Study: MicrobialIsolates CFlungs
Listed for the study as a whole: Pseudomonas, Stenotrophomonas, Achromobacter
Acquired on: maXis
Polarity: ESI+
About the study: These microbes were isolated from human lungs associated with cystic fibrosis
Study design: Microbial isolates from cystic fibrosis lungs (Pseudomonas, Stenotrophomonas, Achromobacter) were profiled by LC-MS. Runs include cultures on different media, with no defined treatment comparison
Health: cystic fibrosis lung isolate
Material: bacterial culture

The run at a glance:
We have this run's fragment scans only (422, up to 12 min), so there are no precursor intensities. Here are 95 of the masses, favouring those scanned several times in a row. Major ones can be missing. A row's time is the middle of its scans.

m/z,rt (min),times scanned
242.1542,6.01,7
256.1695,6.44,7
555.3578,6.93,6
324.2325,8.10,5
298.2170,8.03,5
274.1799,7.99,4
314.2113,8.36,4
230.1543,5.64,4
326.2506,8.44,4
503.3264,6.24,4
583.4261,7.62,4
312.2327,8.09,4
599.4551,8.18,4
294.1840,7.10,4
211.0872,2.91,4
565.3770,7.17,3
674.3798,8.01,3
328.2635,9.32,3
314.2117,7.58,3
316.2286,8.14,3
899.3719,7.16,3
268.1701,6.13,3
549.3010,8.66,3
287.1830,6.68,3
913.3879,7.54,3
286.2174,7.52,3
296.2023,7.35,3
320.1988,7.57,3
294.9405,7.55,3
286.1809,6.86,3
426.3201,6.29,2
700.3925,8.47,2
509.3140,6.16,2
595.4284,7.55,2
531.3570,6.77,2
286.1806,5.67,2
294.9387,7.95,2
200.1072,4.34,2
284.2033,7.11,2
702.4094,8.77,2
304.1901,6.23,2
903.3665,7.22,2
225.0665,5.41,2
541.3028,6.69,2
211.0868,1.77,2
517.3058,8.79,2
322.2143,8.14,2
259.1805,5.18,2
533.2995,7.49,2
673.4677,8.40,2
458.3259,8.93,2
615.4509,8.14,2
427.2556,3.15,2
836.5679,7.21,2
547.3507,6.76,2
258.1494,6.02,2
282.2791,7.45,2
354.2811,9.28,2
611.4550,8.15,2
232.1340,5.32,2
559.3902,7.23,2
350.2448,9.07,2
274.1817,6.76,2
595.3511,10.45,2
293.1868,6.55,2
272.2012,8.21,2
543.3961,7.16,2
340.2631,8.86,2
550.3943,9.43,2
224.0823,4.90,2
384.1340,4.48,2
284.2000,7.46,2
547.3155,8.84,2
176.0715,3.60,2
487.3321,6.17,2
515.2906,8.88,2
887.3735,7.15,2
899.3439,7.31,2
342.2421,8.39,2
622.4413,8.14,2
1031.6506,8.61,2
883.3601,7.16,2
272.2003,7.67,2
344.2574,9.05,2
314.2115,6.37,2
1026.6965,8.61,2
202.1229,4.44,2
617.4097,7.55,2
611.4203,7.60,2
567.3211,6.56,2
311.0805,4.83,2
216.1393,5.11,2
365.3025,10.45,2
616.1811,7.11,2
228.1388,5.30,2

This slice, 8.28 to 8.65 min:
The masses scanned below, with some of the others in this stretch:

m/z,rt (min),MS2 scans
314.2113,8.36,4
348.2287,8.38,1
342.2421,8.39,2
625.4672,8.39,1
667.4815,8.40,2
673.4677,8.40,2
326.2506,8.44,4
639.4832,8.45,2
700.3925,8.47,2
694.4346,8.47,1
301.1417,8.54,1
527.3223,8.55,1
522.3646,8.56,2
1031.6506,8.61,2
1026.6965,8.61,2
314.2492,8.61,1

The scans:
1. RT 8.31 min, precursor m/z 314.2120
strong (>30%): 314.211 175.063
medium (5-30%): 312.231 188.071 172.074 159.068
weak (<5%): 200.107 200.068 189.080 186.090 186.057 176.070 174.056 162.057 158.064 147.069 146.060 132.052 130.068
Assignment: Likely formula C20H27NO2 ([M+H]+, ion C20H28NO2+). (p = 0.89). Likely class: Quinolines and derivatives.
Structure candidates for C20H27NO2 [M+H]+, most likely first: 1-hydroxy-2-[(Z)-undec-4-enyl]quinolin-4-one, CCCCCCC=CCCCc1cc(=O)c2ccccc2n1O: 27% | 1-methoxy-3-methyl-2-[(E)-non-2-enyl]quinolin-4-one, CCCCCCC=CCc1c(C)c(=O)c2ccccc2n1OC: 4% | something else: 69%
Fragment ions: 314.211 = C20H28NO2+ precursor | 200.107 = C13H14NO+ | 188.071 = C11H10NO2+ | 186.090 = C12H12NO+ | 186.057 = C11H8NO2+ | 176.070 = C10H10NO2+ | 174.056 = C10H8NO2+ | 172.074 = C11H10NO+ | 162.057 = C9H8NO2+ | 146.060 = C9H8NO+

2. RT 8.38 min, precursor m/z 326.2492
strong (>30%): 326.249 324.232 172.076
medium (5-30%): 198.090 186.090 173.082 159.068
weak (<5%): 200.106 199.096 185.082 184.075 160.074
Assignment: Likely formula C22H31NO ([M+H]+, ion C22H32NO+). (p = 0.96). Likely class: Quinolines and derivatives.
Fragment ions: 326.249 = C22H32NO+ precursor | 200.106 = C13H14NO+ | 198.090 = C13H12NO+ | 186.090 = C12H12NO+ | 184.075 = C12H10NO+ | 172.076 = C11H10NO+

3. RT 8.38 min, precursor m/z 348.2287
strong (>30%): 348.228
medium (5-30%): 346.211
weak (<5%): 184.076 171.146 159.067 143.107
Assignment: The ion is C22H31NNaO+. Another ion of the same compound would help confirm this.

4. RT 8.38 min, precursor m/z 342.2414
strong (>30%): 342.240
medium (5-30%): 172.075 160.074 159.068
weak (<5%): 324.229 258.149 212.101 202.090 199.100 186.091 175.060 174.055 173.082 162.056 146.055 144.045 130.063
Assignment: Tentative composition C22H32NO2+. (p = 0.71).
Fragment ions: 342.240 = C22H32NO2+ precursor | 324.229 = C22H30NO+ (loss of H2O) | 258.149 = C16H20NO2+ (loss of C6H12) | 186.091 = C12H12NO+ | 174.055 = C10H8NO2+ | 172.075 = C11H10NO+ | 162.056 = C9H8NO2+ | 144.045 = C9H6NO+

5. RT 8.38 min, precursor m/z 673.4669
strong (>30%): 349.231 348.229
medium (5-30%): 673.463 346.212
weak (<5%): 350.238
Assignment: Likely formula C22H31NO ([2M+Na]+, ion C44H62N2NaO2+). (p = 0.87). Likely class: Quinolines and derivatives. Another ion of the same compound would help confirm this.
Fragment ions: 673.463 = C44H62N2NaO2+ precursor | 346.212 = C22H29NNaO+

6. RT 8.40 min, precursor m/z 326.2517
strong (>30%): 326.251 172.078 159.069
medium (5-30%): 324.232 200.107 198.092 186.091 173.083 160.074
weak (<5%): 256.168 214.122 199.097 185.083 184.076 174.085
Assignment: Likely formula C22H31NO ([M+H]+, ion C22H32NO+).

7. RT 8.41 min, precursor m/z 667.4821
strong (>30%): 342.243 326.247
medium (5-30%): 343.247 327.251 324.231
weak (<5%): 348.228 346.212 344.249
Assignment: Ranked ion formulas (unconfirmed): C38H67O9+ 0.10.

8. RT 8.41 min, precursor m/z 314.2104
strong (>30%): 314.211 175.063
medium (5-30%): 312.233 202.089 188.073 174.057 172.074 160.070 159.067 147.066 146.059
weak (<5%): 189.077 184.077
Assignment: Likely formula C20H27NO2 ([M+H]+, ion C20H28NO2+). (p = 0.89). Likely class: Quinolines and derivatives.
Structure candidates for C20H27NO2 [M+H]+, most likely first: 1-hydroxy-2-[(Z)-undec-4-enyl]quinolin-4-one, CCCCCCC=CCCCc1cc(=O)c2ccccc2n1O: 27% | 1-methoxy-3-methyl-2-[(E)-non-2-enyl]quinolin-4-one, CCCCCCC=CCc1c(C)c(=O)c2ccccc2n1OC: 4% | something else: 69%
Fragment ions: 314.211 = C20H28NO2+ precursor | 184.077 = C12H10NO+ | 174.057 = C10H8NO2+ | 146.059 = C9H8NO+

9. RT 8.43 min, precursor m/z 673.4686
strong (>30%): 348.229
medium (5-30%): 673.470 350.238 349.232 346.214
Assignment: Likely formula C22H31NO ([2M+Na]+, ion C44H62N2NaO2+). (p = 0.88) Likely class: Quinolines and derivatives. Another ion of the same compound would help confirm this.

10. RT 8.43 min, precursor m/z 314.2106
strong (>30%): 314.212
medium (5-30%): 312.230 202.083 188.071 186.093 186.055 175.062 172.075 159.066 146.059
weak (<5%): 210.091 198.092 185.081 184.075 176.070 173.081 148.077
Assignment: Likely formula C20H27NO2 ([M+H]+, ion C20H28NO2+). (p = 0.88). Likely class: Quinolines and derivatives.
Structure candidates for C20H27NO2 [M+H]+, most likely first: 1-hydroxy-2-[(Z)-undec-4-enyl]quinolin-4-one, CCCCCCC=CCCCc1cc(=O)c2ccccc2n1O: 27% | 1-methoxy-3-methyl-2-[(E)-non-2-enyl]quinolin-4-one, CCCCCCC=CCc1c(C)c(=O)c2ccccc2n1OC: 4% | something else: 69%
Fragment ions: 314.212 = C20H28NO2+ precursor | 198.092 = C13H12NO+ | 188.071 = C11H10NO2+ | 186.093 = C12H12NO+ | 186.055 = C11H8NO2+ | 184.075 = C12H10NO+ | 176.070 = C10H10NO2+ | 172.075 = C11H10NO+ | 148.077 = C9H10NO+ | 146.059 = C9H8NO+

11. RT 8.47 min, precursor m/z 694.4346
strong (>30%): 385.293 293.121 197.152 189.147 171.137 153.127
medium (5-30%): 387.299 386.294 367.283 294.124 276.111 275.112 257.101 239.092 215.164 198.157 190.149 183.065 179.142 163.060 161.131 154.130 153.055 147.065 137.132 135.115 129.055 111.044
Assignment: Tentatively CCCCCCC=CCC(CC(=O)O)OC(=O)CC(CCCCCCC)OC1OC(C)C(O)C(O)C1OC1OC(C)C(O)C(O)C1O or a related isomer (C34H60O13, [M+NH4]+). (p = 0.52). Likely class: Fatty Acyls.
Structure candidates for C34H60O13 [M+NH4]+, most likely first: CCCCCCC=CCC(CC(=O)O)OC(=O)CC(CCCCCCC)OC1OC(C)C(O)C(O)C1OC1OC(C)C(O)C(O)C1O: 40% | CCCCCC=CCCC(CC(=O)OC(CCCCCCC)CC(=O)O)OC1OC(C)C(O)C(O)C1OC1OC(C)C(O)C(O)C1O: 14% | something else: 46%
Fragment ions: 385.293 = C22H41O5+ | 367.283 = C22H39O4+ | 293.121 = C12H21O8+ | 275.112 = C12H19O7+ | 257.101 = C12H17O6+ | 239.092 = C12H15O5+ | 215.164 = C12H23O3+ | 197.152 = C12H21O2+ | 189.147 = C10H21O3+ | 183.065 = C9H11O4+ | 179.142 = C12H19O+ | 171.137 = C10H19O2+ | 163.060 = C6H11O5+ | 161.131 = C12H17+ | 153.127 = C10H17O+ | 153.055 = C8H9O3+ | 147.065 = C6H11O4+ | 137.132 = C10H17+ | 129.055 = C6H9O3+ | 111.044 = C6H7O2+

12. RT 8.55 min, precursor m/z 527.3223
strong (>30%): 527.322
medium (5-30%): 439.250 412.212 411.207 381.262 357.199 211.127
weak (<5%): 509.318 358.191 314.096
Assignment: The ion is C26H48NaO9+. Another ion of the same compound would help confirm this.

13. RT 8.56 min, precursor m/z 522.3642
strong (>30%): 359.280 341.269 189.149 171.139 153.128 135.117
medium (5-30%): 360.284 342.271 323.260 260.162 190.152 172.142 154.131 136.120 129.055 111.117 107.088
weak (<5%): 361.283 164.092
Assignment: Likely formula C26H48O9 ([M+NH4]+, ion C26H52NO9+). (p = 1.00). Likely class: Fatty Acyls.
Fragment ions: 359.280 = C20H39O5+ | 341.269 = C20H37O4+ | 189.149 = C10H21O3+ | 171.139 = C10H19O2+ | 164.092 = C6H14NO4+ | 153.128 = C10H17O+ | 135.117 = C10H15+ | 129.055 = C6H9O3+ | 111.117 = C8H15+

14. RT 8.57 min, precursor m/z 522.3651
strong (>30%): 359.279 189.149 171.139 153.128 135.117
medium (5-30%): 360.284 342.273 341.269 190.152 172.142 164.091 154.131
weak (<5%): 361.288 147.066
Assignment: Likely formula C26H48O9 ([M+NH4]+, ion C26H52NO9+). (p = 1.00). Likely class: Fatty Acyls.
Fragment ions: 359.279 = C20H39O5+ | 341.269 = C20H37O4+ | 189.149 = C10H21O3+ | 171.139 = C10H19O2+ | 164.091 = C6H14NO4+ | 153.128 = C10H17O+ | 147.066 = C6H11O4+ | 135.117 = C10H15+

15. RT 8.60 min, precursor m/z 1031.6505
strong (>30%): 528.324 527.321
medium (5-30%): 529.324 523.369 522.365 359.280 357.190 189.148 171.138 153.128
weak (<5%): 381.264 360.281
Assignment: Elutes with scan 13, and the two masses fit one molecule, C26H48O9, as [M+NH4]+ there and [2M+Na]+ here. The ion is then C52H96NaO18+.

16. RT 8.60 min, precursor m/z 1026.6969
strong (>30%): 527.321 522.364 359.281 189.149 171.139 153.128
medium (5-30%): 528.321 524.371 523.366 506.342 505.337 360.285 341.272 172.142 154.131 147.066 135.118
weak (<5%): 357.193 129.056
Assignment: Appears at about the same time as scan 13, and together they fit one molecule, C26H48O9, as [M+NH4]+ there and [2M+NH4]+ here. The ion is then C52H100NO18+.
Fragment ions: 359.281 = C20H39O5+ | 357.193 = C18H29O7+ | 189.149 = C10H21O3+ | 171.139 = C10H19O2+ | 153.128 = C10H17O+ | 147.066 = C6H11O4+ | 135.118 = C10H15+

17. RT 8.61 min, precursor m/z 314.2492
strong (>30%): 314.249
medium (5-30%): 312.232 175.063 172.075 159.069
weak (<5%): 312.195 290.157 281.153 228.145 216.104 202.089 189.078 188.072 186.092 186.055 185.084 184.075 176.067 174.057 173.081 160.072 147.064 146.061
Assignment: Tentative composition C21H32NO+.

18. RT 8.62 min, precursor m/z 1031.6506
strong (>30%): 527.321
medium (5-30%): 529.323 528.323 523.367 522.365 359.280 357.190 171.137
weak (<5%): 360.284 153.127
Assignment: Elutes with scan 13, and together they fit one molecule, C26H48O9, as [M+NH4]+ there and [2M+Na]+ here. The ion is then C52H96NaO18+.

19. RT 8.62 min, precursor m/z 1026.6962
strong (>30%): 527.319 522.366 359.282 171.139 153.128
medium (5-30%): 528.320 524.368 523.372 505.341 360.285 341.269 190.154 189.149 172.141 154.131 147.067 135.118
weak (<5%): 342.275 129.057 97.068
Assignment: Appears at about the same time as scan 13, and the two masses fit one molecule, C26H48O9, as [M+NH4]+ there and [2M+NH4]+ here. The ion is then C52H100NO18+.
Fragment ions: 505.341 = C26H49O9+ | 359.282 = C20H39O5+ | 341.269 = C20H37O4+ | 189.149 = C10H21O3+ | 171.139 = C10H19O2+ | 153.128 = C10H17O+ | 147.067 = C6H11O4+ | 135.118 = C10H15+

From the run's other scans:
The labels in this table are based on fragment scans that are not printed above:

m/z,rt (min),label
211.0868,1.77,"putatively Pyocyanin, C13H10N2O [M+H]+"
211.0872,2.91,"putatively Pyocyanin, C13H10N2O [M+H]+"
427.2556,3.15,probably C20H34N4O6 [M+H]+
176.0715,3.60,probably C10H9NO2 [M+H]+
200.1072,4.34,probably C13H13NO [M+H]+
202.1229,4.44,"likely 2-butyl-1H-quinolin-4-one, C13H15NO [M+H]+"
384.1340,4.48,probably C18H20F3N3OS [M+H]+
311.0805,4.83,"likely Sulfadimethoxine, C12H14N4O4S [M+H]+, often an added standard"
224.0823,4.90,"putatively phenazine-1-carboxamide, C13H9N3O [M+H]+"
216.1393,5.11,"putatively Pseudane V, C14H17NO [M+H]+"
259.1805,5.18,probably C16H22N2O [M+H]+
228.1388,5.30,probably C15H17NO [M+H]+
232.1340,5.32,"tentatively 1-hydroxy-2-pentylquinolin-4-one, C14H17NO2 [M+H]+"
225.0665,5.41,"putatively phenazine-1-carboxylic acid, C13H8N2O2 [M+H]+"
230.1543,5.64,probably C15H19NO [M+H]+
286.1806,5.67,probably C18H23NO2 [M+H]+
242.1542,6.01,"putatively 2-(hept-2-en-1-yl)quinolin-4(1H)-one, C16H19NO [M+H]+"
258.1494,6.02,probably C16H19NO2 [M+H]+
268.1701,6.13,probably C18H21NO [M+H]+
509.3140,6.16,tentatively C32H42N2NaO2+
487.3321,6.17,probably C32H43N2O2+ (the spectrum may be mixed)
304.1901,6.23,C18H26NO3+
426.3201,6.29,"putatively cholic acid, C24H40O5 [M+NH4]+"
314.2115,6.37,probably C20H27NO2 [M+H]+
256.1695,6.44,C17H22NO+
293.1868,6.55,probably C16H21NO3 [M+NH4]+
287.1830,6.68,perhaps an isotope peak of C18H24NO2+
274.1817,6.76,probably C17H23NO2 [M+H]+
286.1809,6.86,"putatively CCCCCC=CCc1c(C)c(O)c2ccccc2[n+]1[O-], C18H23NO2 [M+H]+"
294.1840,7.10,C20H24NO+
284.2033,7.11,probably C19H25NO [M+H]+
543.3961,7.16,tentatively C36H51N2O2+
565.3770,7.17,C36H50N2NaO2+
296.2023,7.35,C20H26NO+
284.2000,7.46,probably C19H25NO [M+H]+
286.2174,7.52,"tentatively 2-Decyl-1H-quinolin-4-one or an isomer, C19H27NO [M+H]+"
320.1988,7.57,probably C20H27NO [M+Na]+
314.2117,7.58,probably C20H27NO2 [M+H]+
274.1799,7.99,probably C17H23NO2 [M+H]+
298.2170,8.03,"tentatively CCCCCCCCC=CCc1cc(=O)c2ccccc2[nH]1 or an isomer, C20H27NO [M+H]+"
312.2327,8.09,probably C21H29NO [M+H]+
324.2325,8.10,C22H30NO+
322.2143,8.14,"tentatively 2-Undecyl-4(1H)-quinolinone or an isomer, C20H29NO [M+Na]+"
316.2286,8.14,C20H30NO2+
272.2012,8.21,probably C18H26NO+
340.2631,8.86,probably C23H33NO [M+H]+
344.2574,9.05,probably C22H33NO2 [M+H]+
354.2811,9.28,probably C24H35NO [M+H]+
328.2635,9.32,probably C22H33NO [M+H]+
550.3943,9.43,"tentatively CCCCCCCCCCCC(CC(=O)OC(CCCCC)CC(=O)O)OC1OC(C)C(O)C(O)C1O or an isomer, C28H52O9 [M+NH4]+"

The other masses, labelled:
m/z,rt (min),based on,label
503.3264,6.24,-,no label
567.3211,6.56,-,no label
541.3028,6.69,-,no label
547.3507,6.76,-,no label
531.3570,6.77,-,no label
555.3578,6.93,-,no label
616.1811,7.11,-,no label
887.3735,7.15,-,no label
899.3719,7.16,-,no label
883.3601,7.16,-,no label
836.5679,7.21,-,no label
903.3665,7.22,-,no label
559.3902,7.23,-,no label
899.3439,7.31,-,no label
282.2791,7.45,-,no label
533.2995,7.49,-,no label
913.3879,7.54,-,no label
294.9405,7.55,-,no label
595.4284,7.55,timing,probably [2M+H]+ of the molecule that gives 320.1988 (C20H27NO)
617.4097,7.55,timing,probably [2M+Na]+ of the molecule that gives 320.1988 (C20H27NO)
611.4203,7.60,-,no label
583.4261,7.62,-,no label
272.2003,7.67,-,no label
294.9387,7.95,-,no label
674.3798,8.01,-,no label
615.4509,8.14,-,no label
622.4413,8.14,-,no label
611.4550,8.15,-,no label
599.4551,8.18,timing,probably [2M+H]+ of the molecule that gives 322.2143 (tentatively 2-Undecyl-4(1H)-quinolinone or an isomer)
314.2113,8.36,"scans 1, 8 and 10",probably C20H27NO2 [M+H]+
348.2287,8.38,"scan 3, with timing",probably [M+Na]+ of the molecule that gives 673.4677 (C22H31NO)
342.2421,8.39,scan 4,tentatively C22H32NO2+
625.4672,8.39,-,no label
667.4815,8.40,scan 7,no label
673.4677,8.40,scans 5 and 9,probably C22H31NO [2M+Na]+
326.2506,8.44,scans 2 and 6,probably C22H31NO [M+H]+
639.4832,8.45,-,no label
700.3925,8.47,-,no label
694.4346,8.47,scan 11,"tentatively CCCCCCC=CCC(CC(=O)O)OC(=O)CC(CCCCCCC)OC1OC(C)C(O)C(O)C1OC1OC(C)C(O)C(O)C1O or an isomer, C34H60O13 [M+NH4]+"
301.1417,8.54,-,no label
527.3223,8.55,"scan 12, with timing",probably [M+Na]+ of the molecule that gives 522.3646 (C26H48O9)
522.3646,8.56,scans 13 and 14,probably C26H48O9 [M+NH4]+
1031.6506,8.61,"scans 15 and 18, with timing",probably [2M+Na]+ of the molecule that gives 522.3646 (C26H48O9)
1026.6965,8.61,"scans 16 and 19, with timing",probably [2M+NH4]+ of the molecule that gives 522.3646 (C26H48O9)
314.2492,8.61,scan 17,tentatively C21H32NO+
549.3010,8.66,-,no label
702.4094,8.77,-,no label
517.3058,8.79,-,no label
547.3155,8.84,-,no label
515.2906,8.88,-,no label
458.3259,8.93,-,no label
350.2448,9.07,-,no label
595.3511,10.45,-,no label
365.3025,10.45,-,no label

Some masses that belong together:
- At 7.57 min, 3 masses probably come from one molecule, C20H27NO: 320.1988 [M+Na]+, 595.4284 [2M+H]+ and 617.4097 [2M+Na]+.
- At 8.14 min, 2 masses probably come from one molecule, tentatively 2-Undecyl-4(1H)-quinolinone or an isomer (C20H29NO): 322.2143 [M+Na]+ and 599.4551 [2M+H]+.
- At 8.40 min, 2 masses probably come from one molecule, C22H31NO: 673.4677 [2M+Na]+ and 348.2287 [M+Na]+.
- At 8.56 min, 4 masses probably come from one molecule, C26H48O9: 522.3646 [M+NH4]+, 527.3223 [M+Na]+, 1031.6506 [2M+Na]+ and 1026.6965 [2M+NH4]+.